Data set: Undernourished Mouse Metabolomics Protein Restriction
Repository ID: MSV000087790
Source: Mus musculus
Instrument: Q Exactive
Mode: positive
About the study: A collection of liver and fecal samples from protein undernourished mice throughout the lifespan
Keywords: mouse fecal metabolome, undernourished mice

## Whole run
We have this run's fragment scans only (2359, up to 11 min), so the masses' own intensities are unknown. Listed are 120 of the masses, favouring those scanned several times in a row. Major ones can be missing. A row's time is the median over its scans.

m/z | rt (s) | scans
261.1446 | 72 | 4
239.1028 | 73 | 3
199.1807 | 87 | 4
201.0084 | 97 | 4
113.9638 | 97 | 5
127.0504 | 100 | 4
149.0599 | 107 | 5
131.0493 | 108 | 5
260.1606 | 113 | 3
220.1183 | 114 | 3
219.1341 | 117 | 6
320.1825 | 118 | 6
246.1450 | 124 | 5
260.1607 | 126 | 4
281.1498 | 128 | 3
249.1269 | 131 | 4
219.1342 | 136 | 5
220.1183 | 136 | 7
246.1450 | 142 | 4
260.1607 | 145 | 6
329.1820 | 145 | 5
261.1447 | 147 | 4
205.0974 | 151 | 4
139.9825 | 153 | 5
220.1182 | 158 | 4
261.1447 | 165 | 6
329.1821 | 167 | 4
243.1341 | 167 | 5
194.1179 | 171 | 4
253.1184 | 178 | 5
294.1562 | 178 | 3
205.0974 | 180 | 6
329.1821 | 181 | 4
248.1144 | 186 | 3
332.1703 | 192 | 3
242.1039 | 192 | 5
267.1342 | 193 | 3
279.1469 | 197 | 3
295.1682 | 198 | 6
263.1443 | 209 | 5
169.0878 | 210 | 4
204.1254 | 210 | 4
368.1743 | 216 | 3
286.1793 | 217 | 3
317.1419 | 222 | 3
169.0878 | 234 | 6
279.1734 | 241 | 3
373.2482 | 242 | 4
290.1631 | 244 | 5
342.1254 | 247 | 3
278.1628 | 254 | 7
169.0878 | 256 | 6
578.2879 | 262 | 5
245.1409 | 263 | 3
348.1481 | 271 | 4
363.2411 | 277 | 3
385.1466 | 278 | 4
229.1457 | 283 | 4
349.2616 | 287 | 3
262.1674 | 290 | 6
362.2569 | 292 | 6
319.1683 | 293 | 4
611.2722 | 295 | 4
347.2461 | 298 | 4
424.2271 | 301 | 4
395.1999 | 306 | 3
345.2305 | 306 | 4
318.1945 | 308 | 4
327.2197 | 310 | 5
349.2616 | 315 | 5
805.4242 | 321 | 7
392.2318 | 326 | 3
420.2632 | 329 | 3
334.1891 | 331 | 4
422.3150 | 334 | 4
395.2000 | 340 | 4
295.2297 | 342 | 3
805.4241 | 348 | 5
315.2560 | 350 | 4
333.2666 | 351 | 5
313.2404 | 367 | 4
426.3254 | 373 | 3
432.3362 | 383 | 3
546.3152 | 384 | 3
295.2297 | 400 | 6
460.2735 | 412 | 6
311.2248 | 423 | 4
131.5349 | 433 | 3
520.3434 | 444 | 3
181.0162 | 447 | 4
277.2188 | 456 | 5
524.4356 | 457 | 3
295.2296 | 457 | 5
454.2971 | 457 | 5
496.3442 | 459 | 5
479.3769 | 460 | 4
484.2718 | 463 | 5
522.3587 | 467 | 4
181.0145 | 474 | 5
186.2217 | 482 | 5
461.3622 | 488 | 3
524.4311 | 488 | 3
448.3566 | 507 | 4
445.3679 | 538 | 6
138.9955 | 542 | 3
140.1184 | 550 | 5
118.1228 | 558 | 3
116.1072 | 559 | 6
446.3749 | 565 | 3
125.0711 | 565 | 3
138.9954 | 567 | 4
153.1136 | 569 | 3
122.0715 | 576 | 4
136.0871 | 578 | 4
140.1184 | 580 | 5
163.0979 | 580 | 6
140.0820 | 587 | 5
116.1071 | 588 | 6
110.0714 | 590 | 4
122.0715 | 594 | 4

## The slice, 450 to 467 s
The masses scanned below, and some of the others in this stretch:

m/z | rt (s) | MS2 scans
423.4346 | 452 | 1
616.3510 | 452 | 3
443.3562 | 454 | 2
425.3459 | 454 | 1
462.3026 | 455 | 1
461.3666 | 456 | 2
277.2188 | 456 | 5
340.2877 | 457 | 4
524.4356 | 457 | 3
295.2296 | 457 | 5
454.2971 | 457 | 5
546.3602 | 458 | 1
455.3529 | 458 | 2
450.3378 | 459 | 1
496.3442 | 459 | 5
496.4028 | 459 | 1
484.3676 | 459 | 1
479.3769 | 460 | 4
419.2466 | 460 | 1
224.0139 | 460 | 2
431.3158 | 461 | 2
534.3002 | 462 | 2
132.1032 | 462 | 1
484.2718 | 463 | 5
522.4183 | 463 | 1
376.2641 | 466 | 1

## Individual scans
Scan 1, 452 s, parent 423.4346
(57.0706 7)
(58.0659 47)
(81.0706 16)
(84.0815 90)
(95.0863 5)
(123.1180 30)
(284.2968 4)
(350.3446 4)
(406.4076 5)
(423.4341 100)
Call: [M+H]+ of C27H54N2O; probably N-(2,2,6,6-tetramethylpiperidin-4-yl)octadecanamide, CCCCCCCCCCCCCCCCCC(=O)NC1CC(C)(C)NC(C)(C)C1 or a near isomer. Estimated probability 0.71. Class: Fatty Acyls. This scan alone may not settle the call.
Assigned peaks:
423.4341 C27H55N2O+ precursor
406.4076 C27H52NO+ (loss of NH3)
350.3446 C23H44NO+ (loss of C4H11N)
284.2968 C18H38NO+
123.1180 C9H15+
95.0863 C7H11+
84.0815 C5H10N+
81.0706 C6H9+
58.0659 C3H8N+
57.0706 C4H9+

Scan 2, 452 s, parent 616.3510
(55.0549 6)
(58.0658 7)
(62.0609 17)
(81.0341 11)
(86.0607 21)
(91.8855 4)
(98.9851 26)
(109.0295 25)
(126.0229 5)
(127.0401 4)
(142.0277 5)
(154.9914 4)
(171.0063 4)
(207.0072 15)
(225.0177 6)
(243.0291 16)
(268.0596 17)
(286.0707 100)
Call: Tentative composition C27H55NO12P+. Estimated probability 0.86.
Assigned peaks:
171.0063 C3H8O6P+
154.9914 C6H4O3P+
142.0277 C2H9NO4P+
127.0401 C6H7O3+
109.0295 C6H5O2+
98.9851 H4O4P+
86.0607 C4H8NO+
81.0341 C5H5O+
62.0609 C2H8NO+
58.0658 C3H8N+
55.0549 C4H7+

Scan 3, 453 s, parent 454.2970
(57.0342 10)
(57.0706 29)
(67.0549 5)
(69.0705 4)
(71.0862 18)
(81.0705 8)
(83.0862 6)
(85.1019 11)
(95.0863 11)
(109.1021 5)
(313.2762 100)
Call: [M+H]+ of LPE 16:0, C21H44NO7P (rule-based lipid annotation).
Assigned peaks:
313.2762 C19H37O3+
109.1021 C8H13+
95.0863 C7H11+
85.1019 C6H13+
83.0862 C6H11+
81.0705 C6H9+
71.0862 C5H11+
69.0705 C5H9+
67.0549 C5H7+
57.0706 C4H9+
57.0342 C3H5O+

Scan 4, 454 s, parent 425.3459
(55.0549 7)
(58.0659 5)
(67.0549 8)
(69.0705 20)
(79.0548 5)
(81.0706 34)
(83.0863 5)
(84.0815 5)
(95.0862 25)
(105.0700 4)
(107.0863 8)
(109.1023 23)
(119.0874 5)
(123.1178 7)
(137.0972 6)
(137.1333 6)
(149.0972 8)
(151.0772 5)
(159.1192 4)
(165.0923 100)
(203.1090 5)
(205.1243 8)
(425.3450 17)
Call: Likely formula C29H44O2 ([M+H]+, ion C29H45O2+). This scan alone may not settle the call. Estimated probability 0.72.
Ranked candidates:
alpha-Tocotrienol, CC(C)=CCCC(C)=CCCC(C)=CCCC1(C)CCc2c(C)c(O)c(C)c(C)c2O1 as [M+H]+ (40%)
C=C(CCC=C(C)CCC=C(C)CCC=C(C)C)CCc1c(C)c(O)c(C)c(C)c1O as [M+H]+ (6%)
CC(C)=CCCC(C)=CCCC(C)=CCCC(C)(O)CCc1c(C)c(O)c(C)c(C)c1O as [M+H-H2O]+ (4%)
C=CC(=C(C)CCC=C(C)CCCC(C)C)C1(C)CCc2c(C)c(O)c(C)c(C)c2O1 as [M+H]+ (4%)
CC(C)=CCCC(C)=CCCC(C)=CCCC(C)(O)CCc1c(C)c(C)c(O)c(O)c1C as [M+H-H2O]+ (3%)
none of these (43%)
Assigned peaks:
425.3450 C29H45O2+ precursor
205.1243 C13H17O2+
203.1090 C13H15O2+
165.0923 C10H13O2+
159.1192 C12H15+
151.0772 C9H11O2+
149.0972 C10H13O+
137.1333 C10H17+
137.0972 C9H13O+
123.1178 C9H15+
119.0874 C9H11+
109.1023 C8H13+
107.0863 C8H11+
105.0700 C8H9+
95.0862 C7H11+
83.0863 C6H11+
81.0706 C6H9+
79.0548 C6H7+
69.0705 C5H9+
67.0549 C5H7+
55.0549 C4H7+

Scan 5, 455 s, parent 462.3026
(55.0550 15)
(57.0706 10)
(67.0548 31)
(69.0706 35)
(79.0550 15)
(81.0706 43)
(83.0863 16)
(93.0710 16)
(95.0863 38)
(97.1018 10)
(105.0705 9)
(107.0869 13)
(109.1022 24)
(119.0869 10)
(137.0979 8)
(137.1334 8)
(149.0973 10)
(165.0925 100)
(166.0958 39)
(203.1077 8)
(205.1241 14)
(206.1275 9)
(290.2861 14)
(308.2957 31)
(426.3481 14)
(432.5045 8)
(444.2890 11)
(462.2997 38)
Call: Neutral losses: H2O to 444.2890. By mass alone: 107.0869 C8H11+, 97.1018 C7H13+, 83.0863 C6H11+, 69.0706 C5H9+, 57.0706 C4H9+, 55.0550 C4H7+. Tentative formulas, best first: C25H40N3O5+ 0.09. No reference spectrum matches.

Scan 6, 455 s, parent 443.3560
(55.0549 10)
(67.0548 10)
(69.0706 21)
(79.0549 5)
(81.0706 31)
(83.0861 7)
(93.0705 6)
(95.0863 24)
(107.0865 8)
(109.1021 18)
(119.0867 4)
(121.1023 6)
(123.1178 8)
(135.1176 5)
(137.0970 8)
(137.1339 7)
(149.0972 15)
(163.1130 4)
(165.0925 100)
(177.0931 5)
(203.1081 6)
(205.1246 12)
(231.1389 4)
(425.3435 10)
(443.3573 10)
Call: Composition C29H47O3+; not identified further. Estimated probability 0.97. Class: Prenol lipids. This scan alone may not settle the call.
Ranked candidates:
CC(=CCCC(C)(O)C=Cc1c(C)c(O)c(C)c(C)c1O)CCC=C(C)CCCC(C)C as [M+H]+ (7%)
13'-carboxy-alpha-tocopherol, Cc1c(C)c2c(c(C)c1O)CCC(C)(CCCC(C)CCCC(C)CCCC(C)C(=O)O)O2 as [M+H-H2O]+ (4%)
none of these (89%)
Assigned peaks:
443.3573 C29H47O3+ precursor
425.3435 C29H45O2+ (loss of H2O)
231.1389 C15H19O2+
205.1246 C13H17O2+
203.1081 C13H15O2+
177.0931 C11H13O2+
165.0925 C10H13O2+
163.1130 C11H15O+
149.0972 C10H13O+
137.1339 C10H17+
137.0970 C9H13O+
135.1176 C10H15+
123.1178 C9H15+
121.1023 C9H13+
119.0867 C9H11+
109.1021 C8H13+
107.0865 C8H11+
95.0863 C7H11+
93.0705 C7H9+
83.0861 C6H11+
81.0706 C6H9+
79.0549 C6H7+
69.0706 C5H9+
67.0548 C5H7+
55.0549 C4H7+

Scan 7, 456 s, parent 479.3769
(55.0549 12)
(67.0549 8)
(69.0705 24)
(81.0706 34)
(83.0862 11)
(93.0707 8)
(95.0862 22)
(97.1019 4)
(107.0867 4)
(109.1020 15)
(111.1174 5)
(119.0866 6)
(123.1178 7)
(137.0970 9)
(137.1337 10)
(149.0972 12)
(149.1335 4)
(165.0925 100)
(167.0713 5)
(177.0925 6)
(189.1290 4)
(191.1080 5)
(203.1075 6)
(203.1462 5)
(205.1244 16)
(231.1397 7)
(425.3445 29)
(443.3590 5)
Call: [M+H]+ of C29H50O5; a weak lead is Cc1c(C)c2c(c(C)c1O)CCC(C)(CCCC(C)CCCC(C)(O)CCC(O)C(C)(C)O)O2 or something close to it. Estimated probability 0.51.
Ranked candidates for C29H50O5 [M+H]+:
Cc1c(C)c2c(c(C)c1O)CCC(C)(CCCC(C)CCCC(C)(O)CCC(O)C(C)(C)O)O2 (12%)
CCC(O)C(O)CCC(C)(O)CCCC(C)CCCC1(C)CCc2c(C)c(O)c(C)c(C)c2O1 (6%)
Cc1c(C)c2c(c(C)c1O)CCC(C)(CCCC(CO)CCCC(CO)CCCC(C)CO)O2 (4%)
none of these (78%)
Assigned peaks:
443.3590 C29H47O3+ (loss of 2 H2O)
425.3445 C29H45O2+ (loss of 3 H2O)
231.1397 C15H19O2+
205.1244 C13H17O2+
203.1462 C14H19O+
203.1075 C13H15O2+
191.1080 C12H15O2+
189.1290 C13H17O+
177.0925 C11H13O2+
167.0713 C9H11O3+
165.0925 C10H13O2+
149.1335 C11H17+
149.0972 C10H13O+
137.1337 C10H17+
137.0970 C9H13O+
123.1178 C9H15+
119.0866 C9H11+
111.1174 C8H15+
109.1020 C8H13+
107.0867 C8H11+
97.1019 C7H13+
95.0862 C7H11+
93.0707 C7H9+
83.0862 C6H11+
81.0706 C6H9+
69.0705 C5H9+
67.0549 C5H7+
55.0549 C4H7+

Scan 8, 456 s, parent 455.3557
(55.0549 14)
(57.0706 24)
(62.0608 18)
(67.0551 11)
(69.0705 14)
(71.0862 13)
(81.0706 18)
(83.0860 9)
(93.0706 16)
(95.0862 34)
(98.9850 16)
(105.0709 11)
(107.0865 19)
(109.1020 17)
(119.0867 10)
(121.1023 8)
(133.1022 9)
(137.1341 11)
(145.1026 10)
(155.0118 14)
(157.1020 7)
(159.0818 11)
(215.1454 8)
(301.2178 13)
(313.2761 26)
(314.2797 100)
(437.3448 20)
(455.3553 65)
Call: Likely formula C30H46O3 ([M+H]+, ion C30H47O3+). This scan alone may not settle the call. Estimated probability 0.76.
Assigned peaks:
455.3553 C30H47O3+ precursor
437.3448 C30H45O2+ (loss of H2O)
313.2761 C19H37O3+
301.2178 C20H29O2+
215.1454 C15H19O+
159.0818 C11H11O+
157.1020 C12H13+
145.1026 C11H13+
137.1341 C10H17+
133.1022 C10H13+
121.1023 C9H13+
119.0867 C9H11+
109.1020 C8H13+
107.0865 C8H11+
105.0709 C8H9+
95.0862 C7H11+
93.0706 C7H9+
83.0860 C6H11+
81.0706 C6H9+
71.0862 C5H11+
69.0705 C5H9+
67.0551 C5H7+
57.0706 C4H9+
55.0549 C4H7+

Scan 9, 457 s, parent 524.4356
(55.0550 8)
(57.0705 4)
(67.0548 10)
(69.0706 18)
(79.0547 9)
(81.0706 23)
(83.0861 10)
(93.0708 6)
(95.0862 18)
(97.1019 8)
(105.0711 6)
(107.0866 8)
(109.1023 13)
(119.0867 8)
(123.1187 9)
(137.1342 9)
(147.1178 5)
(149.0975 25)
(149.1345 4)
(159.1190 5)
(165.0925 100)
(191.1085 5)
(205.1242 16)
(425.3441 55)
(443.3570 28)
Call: Tentative composition C31H58NO5+. This scan alone may not settle the call. Estimated probability 0.89.
Assigned peaks:
443.3570 C29H47O3+
425.3441 C29H45O2+
205.1242 C13H17O2+
191.1085 C12H15O2+
165.0925 C10H13O2+
159.1190 C12H15+
149.1345 C11H17+
149.0975 C10H13O+
147.1178 C11H15+
137.1342 C10H17+
123.1187 C9H15+
119.0867 C9H11+
109.1023 C8H13+
107.0866 C8H11+
105.0711 C8H9+
97.1019 C7H13+
95.0862 C7H11+
93.0708 C7H9+
83.0861 C6H11+
81.0706 C6H9+
79.0547 C6H7+
69.0706 C5H9+
67.0548 C5H7+
57.0705 C4H9+
55.0550 C4H7+

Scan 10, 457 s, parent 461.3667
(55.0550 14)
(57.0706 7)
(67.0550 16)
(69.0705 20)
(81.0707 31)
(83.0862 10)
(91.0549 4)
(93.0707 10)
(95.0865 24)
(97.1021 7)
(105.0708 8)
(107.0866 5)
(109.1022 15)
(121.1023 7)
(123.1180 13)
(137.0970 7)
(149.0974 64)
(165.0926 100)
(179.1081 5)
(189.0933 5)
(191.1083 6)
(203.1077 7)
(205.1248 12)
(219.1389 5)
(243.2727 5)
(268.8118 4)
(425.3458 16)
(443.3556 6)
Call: Elutes with scan 7, and together they fit one molecule, C29H50O5, as [M+H]+ there and [M+H-H2O]+ here. So this ion is probably C29H49O4+.
Ranked candidates for C29H48O4 [M+H]+:
13'-carboxy-alpha-tocopherol, Cc1c(C)c2c(c(C)c1O)CCC(C)(CCCC(C)CCCC(C)CCCC(C)C(=O)O)O2 (26%)
none of these (74%)
Assigned peaks:
443.3556 C29H47O3+ (loss of H2O)
425.3458 C29H45O2+ (loss of 2 H2O)
243.2727 C16H35O+
219.1389 C14H19O2+
205.1248 C13H17O2+
203.1077 C13H15O2+
191.1083 C12H15O2+
189.0933 C12H13O2+
179.1081 C11H15O2+
165.0926 C10H13O2+
149.0974 C10H13O+
137.0970 C9H13O+
123.1180 C9H15+
121.1023 C9H13+
109.1022 C8H13+
107.0866 C8H11+
105.0708 C8H9+
97.1021 C7H13+
95.0865 C7H11+
93.0707 C7H9+
91.0549 C7H7+
83.0862 C6H11+
81.0707 C6H9+
69.0705 C5H9+
67.0550 C5H7+
57.0706 C4H9+
55.0550 C4H7+

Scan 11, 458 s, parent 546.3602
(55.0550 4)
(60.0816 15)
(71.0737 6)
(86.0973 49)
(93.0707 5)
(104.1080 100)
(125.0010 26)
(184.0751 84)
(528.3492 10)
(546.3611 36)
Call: Probably LPC 18:0, C26H54NO7P, as [M+Na]+. This scan alone may not settle the call. Estimated probability 0.72.
Assigned peaks:
546.3611 C26H54NNaO7P+ precursor
528.3492 C26H52NNaO6P+ (loss of H2O)
104.1080 C5H14NO+
93.0707 C7H9+
86.0973 C5H12N+
60.0816 C3H10N+
55.0550 C4H7+

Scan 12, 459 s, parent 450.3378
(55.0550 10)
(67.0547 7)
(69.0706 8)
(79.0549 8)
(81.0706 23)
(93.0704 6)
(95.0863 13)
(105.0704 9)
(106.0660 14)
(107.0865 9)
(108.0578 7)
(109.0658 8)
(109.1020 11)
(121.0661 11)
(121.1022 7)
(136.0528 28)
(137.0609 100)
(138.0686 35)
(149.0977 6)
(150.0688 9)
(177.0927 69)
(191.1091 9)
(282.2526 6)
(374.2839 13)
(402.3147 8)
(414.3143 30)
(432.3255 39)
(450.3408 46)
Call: Tentative composition C23H49NO5P+. Another ion of the same compound would help confirm this. Estimated probability 0.81.
Assigned peaks:
450.3408 C23H49NO5P+ precursor
432.3255 C23H47NO4P+ (loss of H2O)
414.3143 C23H45NO3P+ (loss of 2 H2O)
402.3147 C22H45NO3P+ (loss of CH4O2)
374.2839 C20H41NO3P+ (loss of C3H8O2)
191.1091 C12H15O2+
177.0927 C11H13O2+
149.0977 C10H13O+
137.0609 C8H9O2+
121.1022 C9H13+
121.0661 C8H9O+
109.1020 C8H13+
109.0658 C7H9O+
107.0865 C8H11+
106.0660 C7H8N+
105.0704 C8H9+
95.0863 C7H11+
93.0704 C7H9+
81.0706 C6H9+
79.0549 C6H7+
69.0706 C5H9+
67.0547 C5H7+
55.0550 C4H7+

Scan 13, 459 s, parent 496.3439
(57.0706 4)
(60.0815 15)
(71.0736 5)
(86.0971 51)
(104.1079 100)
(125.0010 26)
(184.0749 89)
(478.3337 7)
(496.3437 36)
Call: Lipid: LPC 16:0 (C24H50NO7P, [M+H]+).
Assigned peaks:
496.3437 C24H51NO7P+ precursor
478.3337 C24H49NO6P+ (loss of H2O)
125.0010 C2H6O4P+
104.1079 C5H14NO+
86.0971 C5H12N+
60.0815 C3H10N+
57.0706 C4H9+

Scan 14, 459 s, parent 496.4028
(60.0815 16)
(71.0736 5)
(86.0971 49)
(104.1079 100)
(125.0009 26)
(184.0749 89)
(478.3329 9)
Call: By mass alone: 104.1079 C5H14NO+, 86.0971 C5H12N+, 60.0815 C3H10N+. Possible markers: 104.1079 (choline). No formula scored well. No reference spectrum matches.

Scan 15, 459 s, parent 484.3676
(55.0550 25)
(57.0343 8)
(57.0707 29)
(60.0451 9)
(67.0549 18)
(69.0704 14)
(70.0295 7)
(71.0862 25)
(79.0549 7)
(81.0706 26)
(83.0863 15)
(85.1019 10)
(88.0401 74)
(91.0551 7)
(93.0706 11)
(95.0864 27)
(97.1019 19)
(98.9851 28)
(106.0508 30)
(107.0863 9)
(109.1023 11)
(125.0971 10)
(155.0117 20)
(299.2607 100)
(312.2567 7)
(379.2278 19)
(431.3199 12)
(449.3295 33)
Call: Tentative composition C27H50NO6+. This scan alone may not settle the call. Estimated probability 0.84.
Assigned peaks:
449.3295 C27H45O5+ (loss of H2O + NH3)
431.3199 C27H43O4+ (loss of 2 H2O + NH3)
312.2567 C18H34NO3+
299.2607 C18H35O3+
125.0971 C8H13O+
109.1023 C8H13+
107.0863 C8H11+
106.0508 C3H8NO3+
97.1019 C7H13+
95.0864 C7H11+
93.0706 C7H9+
91.0551 C7H7+
88.0401 C3H6NO2+
85.1019 C6H13+
83.0863 C6H11+
81.0706 C6H9+
79.0549 C6H7+
71.0862 C5H11+
70.0295 C3H4NO+
69.0704 C5H9+
67.0549 C5H7+
60.0451 C2H6NO+
57.0707 C4H9+
57.0343 C3H5O+
55.0550 C4H7+

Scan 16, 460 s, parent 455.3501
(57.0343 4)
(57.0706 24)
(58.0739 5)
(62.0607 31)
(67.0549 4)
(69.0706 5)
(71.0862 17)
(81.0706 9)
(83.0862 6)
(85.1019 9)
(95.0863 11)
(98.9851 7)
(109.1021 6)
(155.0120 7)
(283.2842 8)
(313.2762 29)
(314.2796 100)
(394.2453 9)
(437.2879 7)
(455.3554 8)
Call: Tentative composition C30H47O3+. This scan alone may not settle the call.

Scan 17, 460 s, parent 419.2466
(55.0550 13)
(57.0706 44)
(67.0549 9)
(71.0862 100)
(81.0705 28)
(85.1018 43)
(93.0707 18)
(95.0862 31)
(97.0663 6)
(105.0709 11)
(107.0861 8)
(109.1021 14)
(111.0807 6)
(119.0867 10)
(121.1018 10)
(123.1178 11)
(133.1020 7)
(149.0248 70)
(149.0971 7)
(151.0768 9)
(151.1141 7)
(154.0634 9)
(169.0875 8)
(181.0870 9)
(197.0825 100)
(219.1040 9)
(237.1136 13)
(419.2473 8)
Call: Tentative composition C24H35O6+. Estimated probability 0.71.
Assigned peaks:
419.2473 C24H35O6+ precursor
237.1136 C13H17O4+
219.1040 C13H15O3+
197.0825 C10H13O4+
181.0870 C10H13O3+
169.0875 C9H13O3+
151.1141 C10H15O+
151.0768 C9H11O2+
149.0971 C10H13O+
149.0248 C8H5O3+
133.1020 C10H13+
123.1178 C9H15+
121.1018 C9H13+
119.0867 C9H11+
111.0807 C7H11O+
109.1021 C8H13+
107.0861 C8H11+
105.0709 C8H9+
97.0663 C6H9O+
95.0862 C7H11+
93.0707 C7H9+
85.1018 C6H13+
81.0705 C6H9+
71.0862 C5H11+
67.0549 C5H7+
57.0706 C4H9+
55.0550 C4H7+

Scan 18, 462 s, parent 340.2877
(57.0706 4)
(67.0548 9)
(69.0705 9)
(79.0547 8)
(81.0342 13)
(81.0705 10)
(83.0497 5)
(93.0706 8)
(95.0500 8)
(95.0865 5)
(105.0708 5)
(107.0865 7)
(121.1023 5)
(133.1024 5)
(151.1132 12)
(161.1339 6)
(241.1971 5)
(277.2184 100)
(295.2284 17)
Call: Likely formula C20H34O3 ([M+NH4]+, ion C20H38NO3+). Estimated probability 0.92.
Assigned peaks:
295.2284 C18H31O3+ (loss of C2H7N)
277.2184 C18H29O2+
241.1971 C18H25+
161.1339 C12H17+
151.1132 C10H15O+
133.1024 C10H13+
121.1023 C9H13+
107.0865 C8H11+
105.0708 C8H9+
95.0865 C7H11+
95.0500 C6H7O+
93.0706 C7H9+
83.0497 C5H7O+
81.0705 C6H9+
81.0342 C5H5O+
79.0547 C6H7+
69.0705 C5H9+
67.0548 C5H7+
57.0706 C4H9+

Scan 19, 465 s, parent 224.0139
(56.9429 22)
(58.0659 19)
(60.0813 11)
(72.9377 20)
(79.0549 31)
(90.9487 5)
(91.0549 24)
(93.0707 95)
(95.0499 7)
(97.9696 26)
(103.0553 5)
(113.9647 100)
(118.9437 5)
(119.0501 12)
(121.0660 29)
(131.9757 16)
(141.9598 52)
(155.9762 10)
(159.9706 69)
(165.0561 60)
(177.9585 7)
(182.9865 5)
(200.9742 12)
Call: Likely inorganic or metal-containing ion. Estimated probability 0.80.

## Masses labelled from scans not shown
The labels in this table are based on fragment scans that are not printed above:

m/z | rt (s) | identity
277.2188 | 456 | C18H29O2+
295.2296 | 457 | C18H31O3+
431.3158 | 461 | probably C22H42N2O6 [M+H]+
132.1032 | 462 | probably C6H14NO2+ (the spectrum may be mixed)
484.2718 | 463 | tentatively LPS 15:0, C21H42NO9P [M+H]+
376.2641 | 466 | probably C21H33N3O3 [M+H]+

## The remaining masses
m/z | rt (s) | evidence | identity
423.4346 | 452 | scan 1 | likely N-(2,2,6,6-tetramethylpiperidin-4-yl)octadecanamide or an isomer, C27H54N2O [M+H]+, usually a lab contaminant
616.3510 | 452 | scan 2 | tentatively C27H55NO12P+
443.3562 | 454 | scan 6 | probably C29H47O3+
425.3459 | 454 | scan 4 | probably C29H44O2 [M+H]+
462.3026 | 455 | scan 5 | no label
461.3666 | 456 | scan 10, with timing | probably [M+H-H2O]+ of the molecule that gives 479.3769 (C29H50O5)
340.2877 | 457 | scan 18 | probably C20H34O3 [M+NH4]+
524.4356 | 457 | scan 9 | tentatively C31H58NO5+
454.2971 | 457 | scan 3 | LPE 16:0, C21H44NO7P [M+H]+
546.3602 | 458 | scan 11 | likely LPC 18:0, C26H54NO7P [M+Na]+
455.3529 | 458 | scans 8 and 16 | probably C30H46O3 [M+H]+
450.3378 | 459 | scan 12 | tentatively C23H49NO5P+
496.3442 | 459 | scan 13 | LPC 16:0, C24H50NO7P [M+H]+
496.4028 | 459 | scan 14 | no label
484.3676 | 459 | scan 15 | tentatively C27H50NO6+
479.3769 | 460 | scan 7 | tentatively Cc1c(C)c2c(c(C)c1O)CCC(C)(CCCC(C)CCCC(C)(O)CCC(O)C(C)(C)O)O2 or an isomer, C29H50O5 [M+H]+
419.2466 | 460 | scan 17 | tentatively C24H35O6+
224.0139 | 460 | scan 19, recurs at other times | probably an inorganic or metal-containing ion (perhaps background, or a peak's tail)
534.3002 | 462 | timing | probably [M+K]+ of the molecule that gives 496.3442 (LPC 16:0)
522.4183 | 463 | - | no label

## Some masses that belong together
- At 459 s, 2 masses probably come from one molecule, LPC 16:0 (C24H50NO7P): 496.3442 [M+H]+ and 534.3002 [M+K]+.
- At 460 s, 2 masses probably come from one molecule, tentatively Cc1c(C)c2c(c(C)c1O)CCC(C)(CCCC(C)CCCC(C)(O)CCC(O)C(C)(C)O)O2 or an isomer (C29H50O5): 479.3769 [M+H]+ and 461.3666 [M+H-H2O]+.